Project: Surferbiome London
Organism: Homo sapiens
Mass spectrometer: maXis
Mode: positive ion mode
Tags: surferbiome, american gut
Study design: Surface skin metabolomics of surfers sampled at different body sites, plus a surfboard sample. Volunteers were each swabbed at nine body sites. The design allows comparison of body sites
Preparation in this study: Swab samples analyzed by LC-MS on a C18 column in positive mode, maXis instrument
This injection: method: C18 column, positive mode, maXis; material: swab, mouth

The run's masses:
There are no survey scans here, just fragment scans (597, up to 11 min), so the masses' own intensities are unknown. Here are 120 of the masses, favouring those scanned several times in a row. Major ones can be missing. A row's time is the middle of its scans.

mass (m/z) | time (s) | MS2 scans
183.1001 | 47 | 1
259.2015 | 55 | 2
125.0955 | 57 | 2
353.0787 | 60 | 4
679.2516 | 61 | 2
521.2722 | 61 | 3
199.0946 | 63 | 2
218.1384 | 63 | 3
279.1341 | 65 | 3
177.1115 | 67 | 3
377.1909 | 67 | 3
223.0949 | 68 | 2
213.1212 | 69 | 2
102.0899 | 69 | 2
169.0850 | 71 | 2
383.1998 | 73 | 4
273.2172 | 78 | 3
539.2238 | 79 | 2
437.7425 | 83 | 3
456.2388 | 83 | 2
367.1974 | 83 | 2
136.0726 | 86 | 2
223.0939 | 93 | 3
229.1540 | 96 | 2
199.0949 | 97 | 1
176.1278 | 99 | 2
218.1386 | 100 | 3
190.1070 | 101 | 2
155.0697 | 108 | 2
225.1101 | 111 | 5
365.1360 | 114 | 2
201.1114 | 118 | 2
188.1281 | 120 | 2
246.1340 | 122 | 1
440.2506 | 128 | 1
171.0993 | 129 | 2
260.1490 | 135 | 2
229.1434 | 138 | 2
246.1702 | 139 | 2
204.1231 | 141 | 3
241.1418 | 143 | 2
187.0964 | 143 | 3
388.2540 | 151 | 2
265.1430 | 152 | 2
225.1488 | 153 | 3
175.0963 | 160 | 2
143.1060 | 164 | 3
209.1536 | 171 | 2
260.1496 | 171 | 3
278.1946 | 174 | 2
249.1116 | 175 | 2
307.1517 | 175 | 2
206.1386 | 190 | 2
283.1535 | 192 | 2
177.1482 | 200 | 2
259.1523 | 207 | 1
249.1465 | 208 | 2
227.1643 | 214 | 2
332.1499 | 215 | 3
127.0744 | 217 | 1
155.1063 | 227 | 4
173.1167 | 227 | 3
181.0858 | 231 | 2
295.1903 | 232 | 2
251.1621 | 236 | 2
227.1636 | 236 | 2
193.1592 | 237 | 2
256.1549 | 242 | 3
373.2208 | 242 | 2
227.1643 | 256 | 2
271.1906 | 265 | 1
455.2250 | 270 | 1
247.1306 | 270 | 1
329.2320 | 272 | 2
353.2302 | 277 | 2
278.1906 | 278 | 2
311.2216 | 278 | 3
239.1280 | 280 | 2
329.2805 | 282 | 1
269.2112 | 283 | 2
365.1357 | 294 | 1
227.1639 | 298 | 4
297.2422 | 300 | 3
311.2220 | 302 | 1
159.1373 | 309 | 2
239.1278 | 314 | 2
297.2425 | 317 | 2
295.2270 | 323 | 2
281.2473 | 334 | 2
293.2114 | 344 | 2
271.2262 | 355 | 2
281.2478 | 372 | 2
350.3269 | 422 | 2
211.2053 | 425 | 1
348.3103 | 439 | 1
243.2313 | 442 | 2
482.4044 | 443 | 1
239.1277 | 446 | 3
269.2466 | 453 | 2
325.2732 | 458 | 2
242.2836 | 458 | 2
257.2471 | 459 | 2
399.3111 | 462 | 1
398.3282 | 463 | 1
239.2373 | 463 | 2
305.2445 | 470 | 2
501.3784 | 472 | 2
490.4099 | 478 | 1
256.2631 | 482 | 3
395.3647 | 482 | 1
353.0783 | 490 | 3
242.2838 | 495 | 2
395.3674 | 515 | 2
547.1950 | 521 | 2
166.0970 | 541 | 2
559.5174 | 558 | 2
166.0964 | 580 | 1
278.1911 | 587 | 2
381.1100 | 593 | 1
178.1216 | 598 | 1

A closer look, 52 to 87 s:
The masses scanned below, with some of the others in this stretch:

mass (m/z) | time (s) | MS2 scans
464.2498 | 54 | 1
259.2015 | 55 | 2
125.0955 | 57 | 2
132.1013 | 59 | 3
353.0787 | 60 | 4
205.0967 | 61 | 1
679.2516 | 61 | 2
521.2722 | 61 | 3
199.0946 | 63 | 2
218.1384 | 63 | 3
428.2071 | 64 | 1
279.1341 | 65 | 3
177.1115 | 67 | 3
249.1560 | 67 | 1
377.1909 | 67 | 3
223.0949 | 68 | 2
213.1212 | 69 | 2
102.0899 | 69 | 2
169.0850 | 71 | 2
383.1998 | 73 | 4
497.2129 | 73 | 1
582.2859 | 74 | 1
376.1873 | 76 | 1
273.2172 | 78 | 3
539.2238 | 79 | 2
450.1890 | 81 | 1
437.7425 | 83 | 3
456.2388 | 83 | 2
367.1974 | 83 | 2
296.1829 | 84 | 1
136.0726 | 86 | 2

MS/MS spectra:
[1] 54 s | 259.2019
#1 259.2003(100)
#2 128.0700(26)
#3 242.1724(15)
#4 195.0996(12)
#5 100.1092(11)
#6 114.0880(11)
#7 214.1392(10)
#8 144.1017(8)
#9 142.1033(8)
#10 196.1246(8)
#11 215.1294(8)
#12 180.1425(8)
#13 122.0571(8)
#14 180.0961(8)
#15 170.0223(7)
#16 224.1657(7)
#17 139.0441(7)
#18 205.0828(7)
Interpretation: Ion formula probably C13H27N2O3+.

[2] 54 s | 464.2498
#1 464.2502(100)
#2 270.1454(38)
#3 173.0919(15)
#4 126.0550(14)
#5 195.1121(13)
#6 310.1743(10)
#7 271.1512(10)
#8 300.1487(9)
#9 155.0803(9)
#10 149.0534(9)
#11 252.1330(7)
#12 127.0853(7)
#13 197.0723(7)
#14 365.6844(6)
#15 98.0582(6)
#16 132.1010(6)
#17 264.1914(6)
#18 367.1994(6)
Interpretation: By mass alone: 126.0550 C6H8NO2+. No confident formula. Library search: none.

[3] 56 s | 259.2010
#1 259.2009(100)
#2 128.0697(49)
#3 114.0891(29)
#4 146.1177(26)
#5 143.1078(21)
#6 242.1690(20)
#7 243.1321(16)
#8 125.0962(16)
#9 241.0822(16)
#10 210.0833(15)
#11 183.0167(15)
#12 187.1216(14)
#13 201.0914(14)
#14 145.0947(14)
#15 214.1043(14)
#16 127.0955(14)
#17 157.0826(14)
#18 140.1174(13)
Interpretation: By mass alone: 146.1177 C7H16NO2+, 125.0962 C8H13O+. No confident formula. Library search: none.

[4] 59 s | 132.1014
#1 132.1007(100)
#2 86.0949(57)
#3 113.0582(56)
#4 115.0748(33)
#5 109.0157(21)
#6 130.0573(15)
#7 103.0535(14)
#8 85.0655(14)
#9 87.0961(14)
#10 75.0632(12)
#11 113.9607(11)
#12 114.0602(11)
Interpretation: Ion formula probably C6H14NO2+. A better scan would help confirm this.

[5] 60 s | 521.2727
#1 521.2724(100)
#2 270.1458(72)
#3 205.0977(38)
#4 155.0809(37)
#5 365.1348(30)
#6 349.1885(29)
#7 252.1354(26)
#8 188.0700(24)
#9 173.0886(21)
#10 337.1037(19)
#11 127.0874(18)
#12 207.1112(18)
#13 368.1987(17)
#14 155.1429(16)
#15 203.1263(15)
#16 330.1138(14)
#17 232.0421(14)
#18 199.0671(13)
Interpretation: By mass alone: 155.1429 C10H19O+. No confident formula. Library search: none.

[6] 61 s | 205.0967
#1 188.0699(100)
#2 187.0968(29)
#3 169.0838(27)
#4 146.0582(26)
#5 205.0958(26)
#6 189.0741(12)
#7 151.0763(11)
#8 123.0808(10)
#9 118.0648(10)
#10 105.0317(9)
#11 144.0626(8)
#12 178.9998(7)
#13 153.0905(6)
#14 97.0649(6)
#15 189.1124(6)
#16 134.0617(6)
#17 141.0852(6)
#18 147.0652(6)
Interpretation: Ion formula C11H13N2O2+; adduct and structure open.
Possible structures for C11H12N2O2 [M+H]+ (probability): 24% Tryptophan, NC(Cc1c[nH]c2ccccc12)C(=O)O; 76% something else
Peak assignments: 97.0649 = C6H9O+ (C5H4N2O lost); 118.0648 = C8H8N+ (C3H5NO2 lost); 123.0808 = C8H11O+ (C3H2N2O lost); 188.0699 = C11H10NO2+ (NH3 lost); 205.0958 = C11H13N2O2+ precursor

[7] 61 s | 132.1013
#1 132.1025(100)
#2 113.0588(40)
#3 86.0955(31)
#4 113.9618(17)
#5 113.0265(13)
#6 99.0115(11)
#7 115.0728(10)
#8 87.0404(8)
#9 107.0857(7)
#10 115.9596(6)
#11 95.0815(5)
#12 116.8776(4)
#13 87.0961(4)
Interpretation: Ion formula probably C6H14NO2+. A better scan would help confirm this.

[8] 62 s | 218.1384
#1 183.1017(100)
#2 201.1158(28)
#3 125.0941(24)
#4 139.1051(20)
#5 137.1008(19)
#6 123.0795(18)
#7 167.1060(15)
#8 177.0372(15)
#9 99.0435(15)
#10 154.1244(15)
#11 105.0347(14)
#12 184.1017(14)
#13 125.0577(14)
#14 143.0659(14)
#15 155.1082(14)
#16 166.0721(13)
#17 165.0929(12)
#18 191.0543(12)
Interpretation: Ion formula C10H20NO4+; adduct and structure open.

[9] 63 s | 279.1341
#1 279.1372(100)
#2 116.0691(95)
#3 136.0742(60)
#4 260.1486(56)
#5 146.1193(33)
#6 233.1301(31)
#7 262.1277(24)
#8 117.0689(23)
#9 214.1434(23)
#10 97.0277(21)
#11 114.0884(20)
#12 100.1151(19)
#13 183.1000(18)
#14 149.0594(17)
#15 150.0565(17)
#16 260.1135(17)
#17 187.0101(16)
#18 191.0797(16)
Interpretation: By mass alone: 117.0689 C9H9+. No confident formula. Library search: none.

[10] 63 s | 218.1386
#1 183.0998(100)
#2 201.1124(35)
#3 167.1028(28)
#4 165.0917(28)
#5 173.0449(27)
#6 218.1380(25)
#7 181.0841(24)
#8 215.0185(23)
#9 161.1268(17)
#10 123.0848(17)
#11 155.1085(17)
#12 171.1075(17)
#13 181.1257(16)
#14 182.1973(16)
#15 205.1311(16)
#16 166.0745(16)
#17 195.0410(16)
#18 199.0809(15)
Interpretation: Ion formula C10H20NO4+; adduct and structure open. Some main peaks are unassigned, so the spectrum may be mixed.

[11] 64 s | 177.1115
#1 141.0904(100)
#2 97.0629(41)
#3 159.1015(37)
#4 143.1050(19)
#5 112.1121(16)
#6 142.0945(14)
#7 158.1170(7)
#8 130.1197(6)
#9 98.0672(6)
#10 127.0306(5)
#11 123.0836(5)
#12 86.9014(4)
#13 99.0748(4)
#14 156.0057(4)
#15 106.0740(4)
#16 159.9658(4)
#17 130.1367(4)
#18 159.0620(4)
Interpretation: Likely formula C8H16O4 ([M+H]+, ion C8H17O4+). A better scan would help confirm this.
Peak assignments: 141.0904 = C8H13O2+ (2 H2O lost); 159.1015 = C8H15O3+ (H2O lost)

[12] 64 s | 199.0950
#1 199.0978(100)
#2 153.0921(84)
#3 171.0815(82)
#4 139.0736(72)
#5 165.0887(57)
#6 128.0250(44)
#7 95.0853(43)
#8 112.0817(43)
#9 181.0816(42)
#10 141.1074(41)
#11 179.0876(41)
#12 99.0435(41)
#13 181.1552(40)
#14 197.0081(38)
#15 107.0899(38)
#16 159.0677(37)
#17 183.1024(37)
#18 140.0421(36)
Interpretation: Elutes with scan 11, and the two masses fit one molecule, C8H16O4, as [M+H]+ there and [M+Na]+ here. From this scan alone: Losses from the precursor: HF to 179.0876, C2H4O2 to 139.0736. By mass alone: 95.0853 C7H11+. No confident formula. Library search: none.

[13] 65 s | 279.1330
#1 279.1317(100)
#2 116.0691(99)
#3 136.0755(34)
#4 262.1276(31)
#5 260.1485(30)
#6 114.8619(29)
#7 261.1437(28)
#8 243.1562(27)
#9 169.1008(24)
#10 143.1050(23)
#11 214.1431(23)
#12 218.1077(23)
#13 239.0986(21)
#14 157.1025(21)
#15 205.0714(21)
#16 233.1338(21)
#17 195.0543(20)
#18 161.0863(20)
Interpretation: Losses from the precursor: HCl to 243.1562. By mass alone: 136.0755 C8H10NO+, 116.0691 C5H10NO2+. Often a marker: 136.0755 (tyrosine immonium); isomers are possible. No confident formula. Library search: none.

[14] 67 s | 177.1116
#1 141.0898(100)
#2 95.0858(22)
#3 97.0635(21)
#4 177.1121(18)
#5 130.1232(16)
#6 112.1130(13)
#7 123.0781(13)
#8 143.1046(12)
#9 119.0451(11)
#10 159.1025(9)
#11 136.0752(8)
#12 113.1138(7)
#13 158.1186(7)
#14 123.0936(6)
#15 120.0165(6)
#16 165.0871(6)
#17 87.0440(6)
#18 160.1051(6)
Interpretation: Likely formula C8H16O4 ([M+H]+, ion C8H17O4+).
Peak assignments: 87.0440 = C4H7O2+ (C4H10O2 lost); 95.0858 = C7H11+; 97.0635 = C6H9O+; 141.0898 = C8H13O2+ (2 H2O lost); 177.1121 = C8H17O4+ precursor

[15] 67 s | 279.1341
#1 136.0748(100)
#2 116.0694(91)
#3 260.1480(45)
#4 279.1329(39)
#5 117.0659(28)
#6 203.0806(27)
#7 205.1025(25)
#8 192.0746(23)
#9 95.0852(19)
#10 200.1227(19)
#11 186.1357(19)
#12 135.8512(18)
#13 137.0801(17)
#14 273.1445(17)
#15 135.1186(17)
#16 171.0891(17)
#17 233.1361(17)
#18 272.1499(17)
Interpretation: Ion formula probably C14H19N2O4+. The call may need more than this one scan.

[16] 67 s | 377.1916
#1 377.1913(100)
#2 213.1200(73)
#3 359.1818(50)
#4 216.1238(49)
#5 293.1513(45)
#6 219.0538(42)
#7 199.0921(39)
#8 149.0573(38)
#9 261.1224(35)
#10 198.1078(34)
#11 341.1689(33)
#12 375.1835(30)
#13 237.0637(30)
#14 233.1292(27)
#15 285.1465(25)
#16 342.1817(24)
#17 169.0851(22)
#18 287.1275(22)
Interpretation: Ion formula probably C16H29N2O8+. The call may need more than this one scan.

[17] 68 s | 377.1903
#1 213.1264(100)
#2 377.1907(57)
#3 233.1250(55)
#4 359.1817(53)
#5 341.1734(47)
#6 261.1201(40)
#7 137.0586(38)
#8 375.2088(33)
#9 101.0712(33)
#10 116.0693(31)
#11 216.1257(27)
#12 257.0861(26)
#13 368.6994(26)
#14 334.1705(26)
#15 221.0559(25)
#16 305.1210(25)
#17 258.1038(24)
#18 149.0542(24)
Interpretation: By mass alone: 116.0693 C5H10NO2+, 101.0712 C4H9N2O+. Formula candidates: C16H29N2O8+, score 0.17. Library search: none.

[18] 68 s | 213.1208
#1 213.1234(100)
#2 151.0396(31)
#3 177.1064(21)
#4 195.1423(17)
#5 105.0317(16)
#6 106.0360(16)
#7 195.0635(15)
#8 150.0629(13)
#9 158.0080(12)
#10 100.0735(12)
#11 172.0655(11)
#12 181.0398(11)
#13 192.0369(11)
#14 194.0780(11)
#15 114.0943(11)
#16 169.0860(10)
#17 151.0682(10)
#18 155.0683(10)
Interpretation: No confident formula. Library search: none.

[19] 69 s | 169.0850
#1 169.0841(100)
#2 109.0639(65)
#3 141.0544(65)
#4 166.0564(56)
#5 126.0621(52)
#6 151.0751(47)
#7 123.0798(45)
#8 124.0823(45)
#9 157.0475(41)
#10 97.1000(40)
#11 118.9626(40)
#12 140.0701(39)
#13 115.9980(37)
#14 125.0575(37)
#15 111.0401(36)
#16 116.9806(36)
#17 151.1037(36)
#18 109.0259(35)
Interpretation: Ion formula C9H13O3+; adduct and structure open. A better scan would help confirm this. Some main peaks are unassigned, so the spectrum may be mixed.

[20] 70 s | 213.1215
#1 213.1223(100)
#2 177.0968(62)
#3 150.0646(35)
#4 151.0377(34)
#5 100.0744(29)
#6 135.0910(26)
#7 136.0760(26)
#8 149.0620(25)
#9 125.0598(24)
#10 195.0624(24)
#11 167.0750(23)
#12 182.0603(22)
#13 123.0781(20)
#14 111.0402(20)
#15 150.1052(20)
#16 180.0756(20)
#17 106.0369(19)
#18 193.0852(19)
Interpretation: By mass alone: 135.0910 C8H11N2+, 125.0598 C7H9O2+. No confident formula. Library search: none.

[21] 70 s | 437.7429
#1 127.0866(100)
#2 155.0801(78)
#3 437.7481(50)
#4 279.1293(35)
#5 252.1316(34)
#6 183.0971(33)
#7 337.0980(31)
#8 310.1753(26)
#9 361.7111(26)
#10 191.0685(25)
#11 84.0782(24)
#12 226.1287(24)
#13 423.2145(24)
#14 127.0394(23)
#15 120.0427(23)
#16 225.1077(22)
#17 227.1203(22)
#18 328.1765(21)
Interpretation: By mass alone: 127.0866 C6H11N2O+, 127.0394 C6H7O3+. No confident formula. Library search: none.

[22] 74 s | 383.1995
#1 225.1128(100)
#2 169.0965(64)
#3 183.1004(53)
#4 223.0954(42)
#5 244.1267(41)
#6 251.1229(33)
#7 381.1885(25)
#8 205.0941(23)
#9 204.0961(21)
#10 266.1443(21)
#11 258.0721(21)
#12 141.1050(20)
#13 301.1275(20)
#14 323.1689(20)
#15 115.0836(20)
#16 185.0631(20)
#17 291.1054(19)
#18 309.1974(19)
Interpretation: Losses from the precursor: C2H2O3 to 309.1974. No confident formula. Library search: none.

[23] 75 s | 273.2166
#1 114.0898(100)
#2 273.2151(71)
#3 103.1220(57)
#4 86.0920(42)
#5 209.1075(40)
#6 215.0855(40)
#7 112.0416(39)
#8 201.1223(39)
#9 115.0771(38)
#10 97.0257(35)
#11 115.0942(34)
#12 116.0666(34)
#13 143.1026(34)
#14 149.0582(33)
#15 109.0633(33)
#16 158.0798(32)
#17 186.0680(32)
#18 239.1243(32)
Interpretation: By mass alone: 103.1220 C5H15N2+. No confident formula. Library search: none.

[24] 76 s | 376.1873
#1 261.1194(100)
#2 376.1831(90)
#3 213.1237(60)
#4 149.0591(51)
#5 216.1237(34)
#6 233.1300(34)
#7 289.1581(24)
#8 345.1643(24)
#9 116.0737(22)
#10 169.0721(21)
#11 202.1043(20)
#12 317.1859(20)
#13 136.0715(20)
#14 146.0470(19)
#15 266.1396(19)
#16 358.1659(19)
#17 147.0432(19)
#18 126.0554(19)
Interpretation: By mass alone: 126.0554 C6H8NO2+. No confident formula. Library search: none.

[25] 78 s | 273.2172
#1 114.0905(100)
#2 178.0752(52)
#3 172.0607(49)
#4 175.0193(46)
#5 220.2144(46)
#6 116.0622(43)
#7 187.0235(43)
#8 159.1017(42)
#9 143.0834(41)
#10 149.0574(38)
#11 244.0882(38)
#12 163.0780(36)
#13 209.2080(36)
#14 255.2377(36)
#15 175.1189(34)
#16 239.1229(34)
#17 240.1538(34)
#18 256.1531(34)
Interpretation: By mass alone: 159.1017 C8H15O3+. No confident formula. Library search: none.

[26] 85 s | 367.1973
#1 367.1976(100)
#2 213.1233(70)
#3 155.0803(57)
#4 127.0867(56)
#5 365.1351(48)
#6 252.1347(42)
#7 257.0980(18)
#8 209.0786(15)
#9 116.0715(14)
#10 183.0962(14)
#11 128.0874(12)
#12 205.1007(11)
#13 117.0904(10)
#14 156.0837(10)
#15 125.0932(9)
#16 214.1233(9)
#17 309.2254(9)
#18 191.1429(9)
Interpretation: Ion formula probably C17H27N4O5+.
Possible structures for C17H26N4O5 [M+H]+ (probability): 37% NCC(=O)N1CCCC1C(=O)N1CCCC1C(=O)N1CCCC1C(=O)O; 3% O=C(NCC(=O)N1CCCC1C(=O)N1CCCC1C(=O)O)C1CCCN1 (in silico); 60% something else
Peak assignments: 117.0904 = C6H13O2+; 127.0867 = C6H11N2O+; 155.0803 = C7H11N2O2+; 183.0962 = C5H15N2O5+ (C12H12N2 lost); 191.1429 = C13H19O+ (C4H8N4O4 lost); 209.0786 = C9H11N3O3+•; 213.1233 = C10H17N2O3+ (C7H10N2O2 lost); 257.0980 = C10H15N3O5+•; 367.1976 = C17H27N4O5+ precursor

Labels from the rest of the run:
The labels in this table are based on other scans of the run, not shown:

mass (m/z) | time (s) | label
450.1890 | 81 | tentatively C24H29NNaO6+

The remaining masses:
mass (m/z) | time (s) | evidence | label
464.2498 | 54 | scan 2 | no label
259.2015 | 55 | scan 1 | tentatively C13H27N2O3+
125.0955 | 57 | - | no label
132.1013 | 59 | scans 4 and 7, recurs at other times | tentatively C6H14NO2+ (perhaps background, or a peak's tail)
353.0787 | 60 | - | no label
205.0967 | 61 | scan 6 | C11H13N2O2+
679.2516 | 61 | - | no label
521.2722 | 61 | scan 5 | no label
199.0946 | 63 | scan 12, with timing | probably [M+Na]+ of the molecule that gives 177.1115 (C8H16O4)
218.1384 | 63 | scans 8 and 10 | probably C10H20NO4+
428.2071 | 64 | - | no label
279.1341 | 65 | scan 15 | tentatively C14H19N2O4+
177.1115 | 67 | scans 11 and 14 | probably C8H16O4 [M+H]+
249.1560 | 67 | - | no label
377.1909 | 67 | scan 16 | tentatively C16H29N2O8+
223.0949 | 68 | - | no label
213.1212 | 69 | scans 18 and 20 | no label
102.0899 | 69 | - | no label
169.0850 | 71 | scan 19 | probably C9H13O3+ (the spectrum may be mixed)
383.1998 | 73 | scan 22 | no label
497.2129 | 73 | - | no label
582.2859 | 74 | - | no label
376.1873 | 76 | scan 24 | no label
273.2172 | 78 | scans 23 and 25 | no label
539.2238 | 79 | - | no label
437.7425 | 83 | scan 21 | no label
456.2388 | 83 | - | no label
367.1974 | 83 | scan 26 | tentatively C17H27N4O5+
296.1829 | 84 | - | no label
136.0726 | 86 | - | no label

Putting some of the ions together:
- At 67 s, 2 masses probably come from one molecule, C8H16O4: 177.1115 [M+H]+ and 199.0946 [M+Na]+.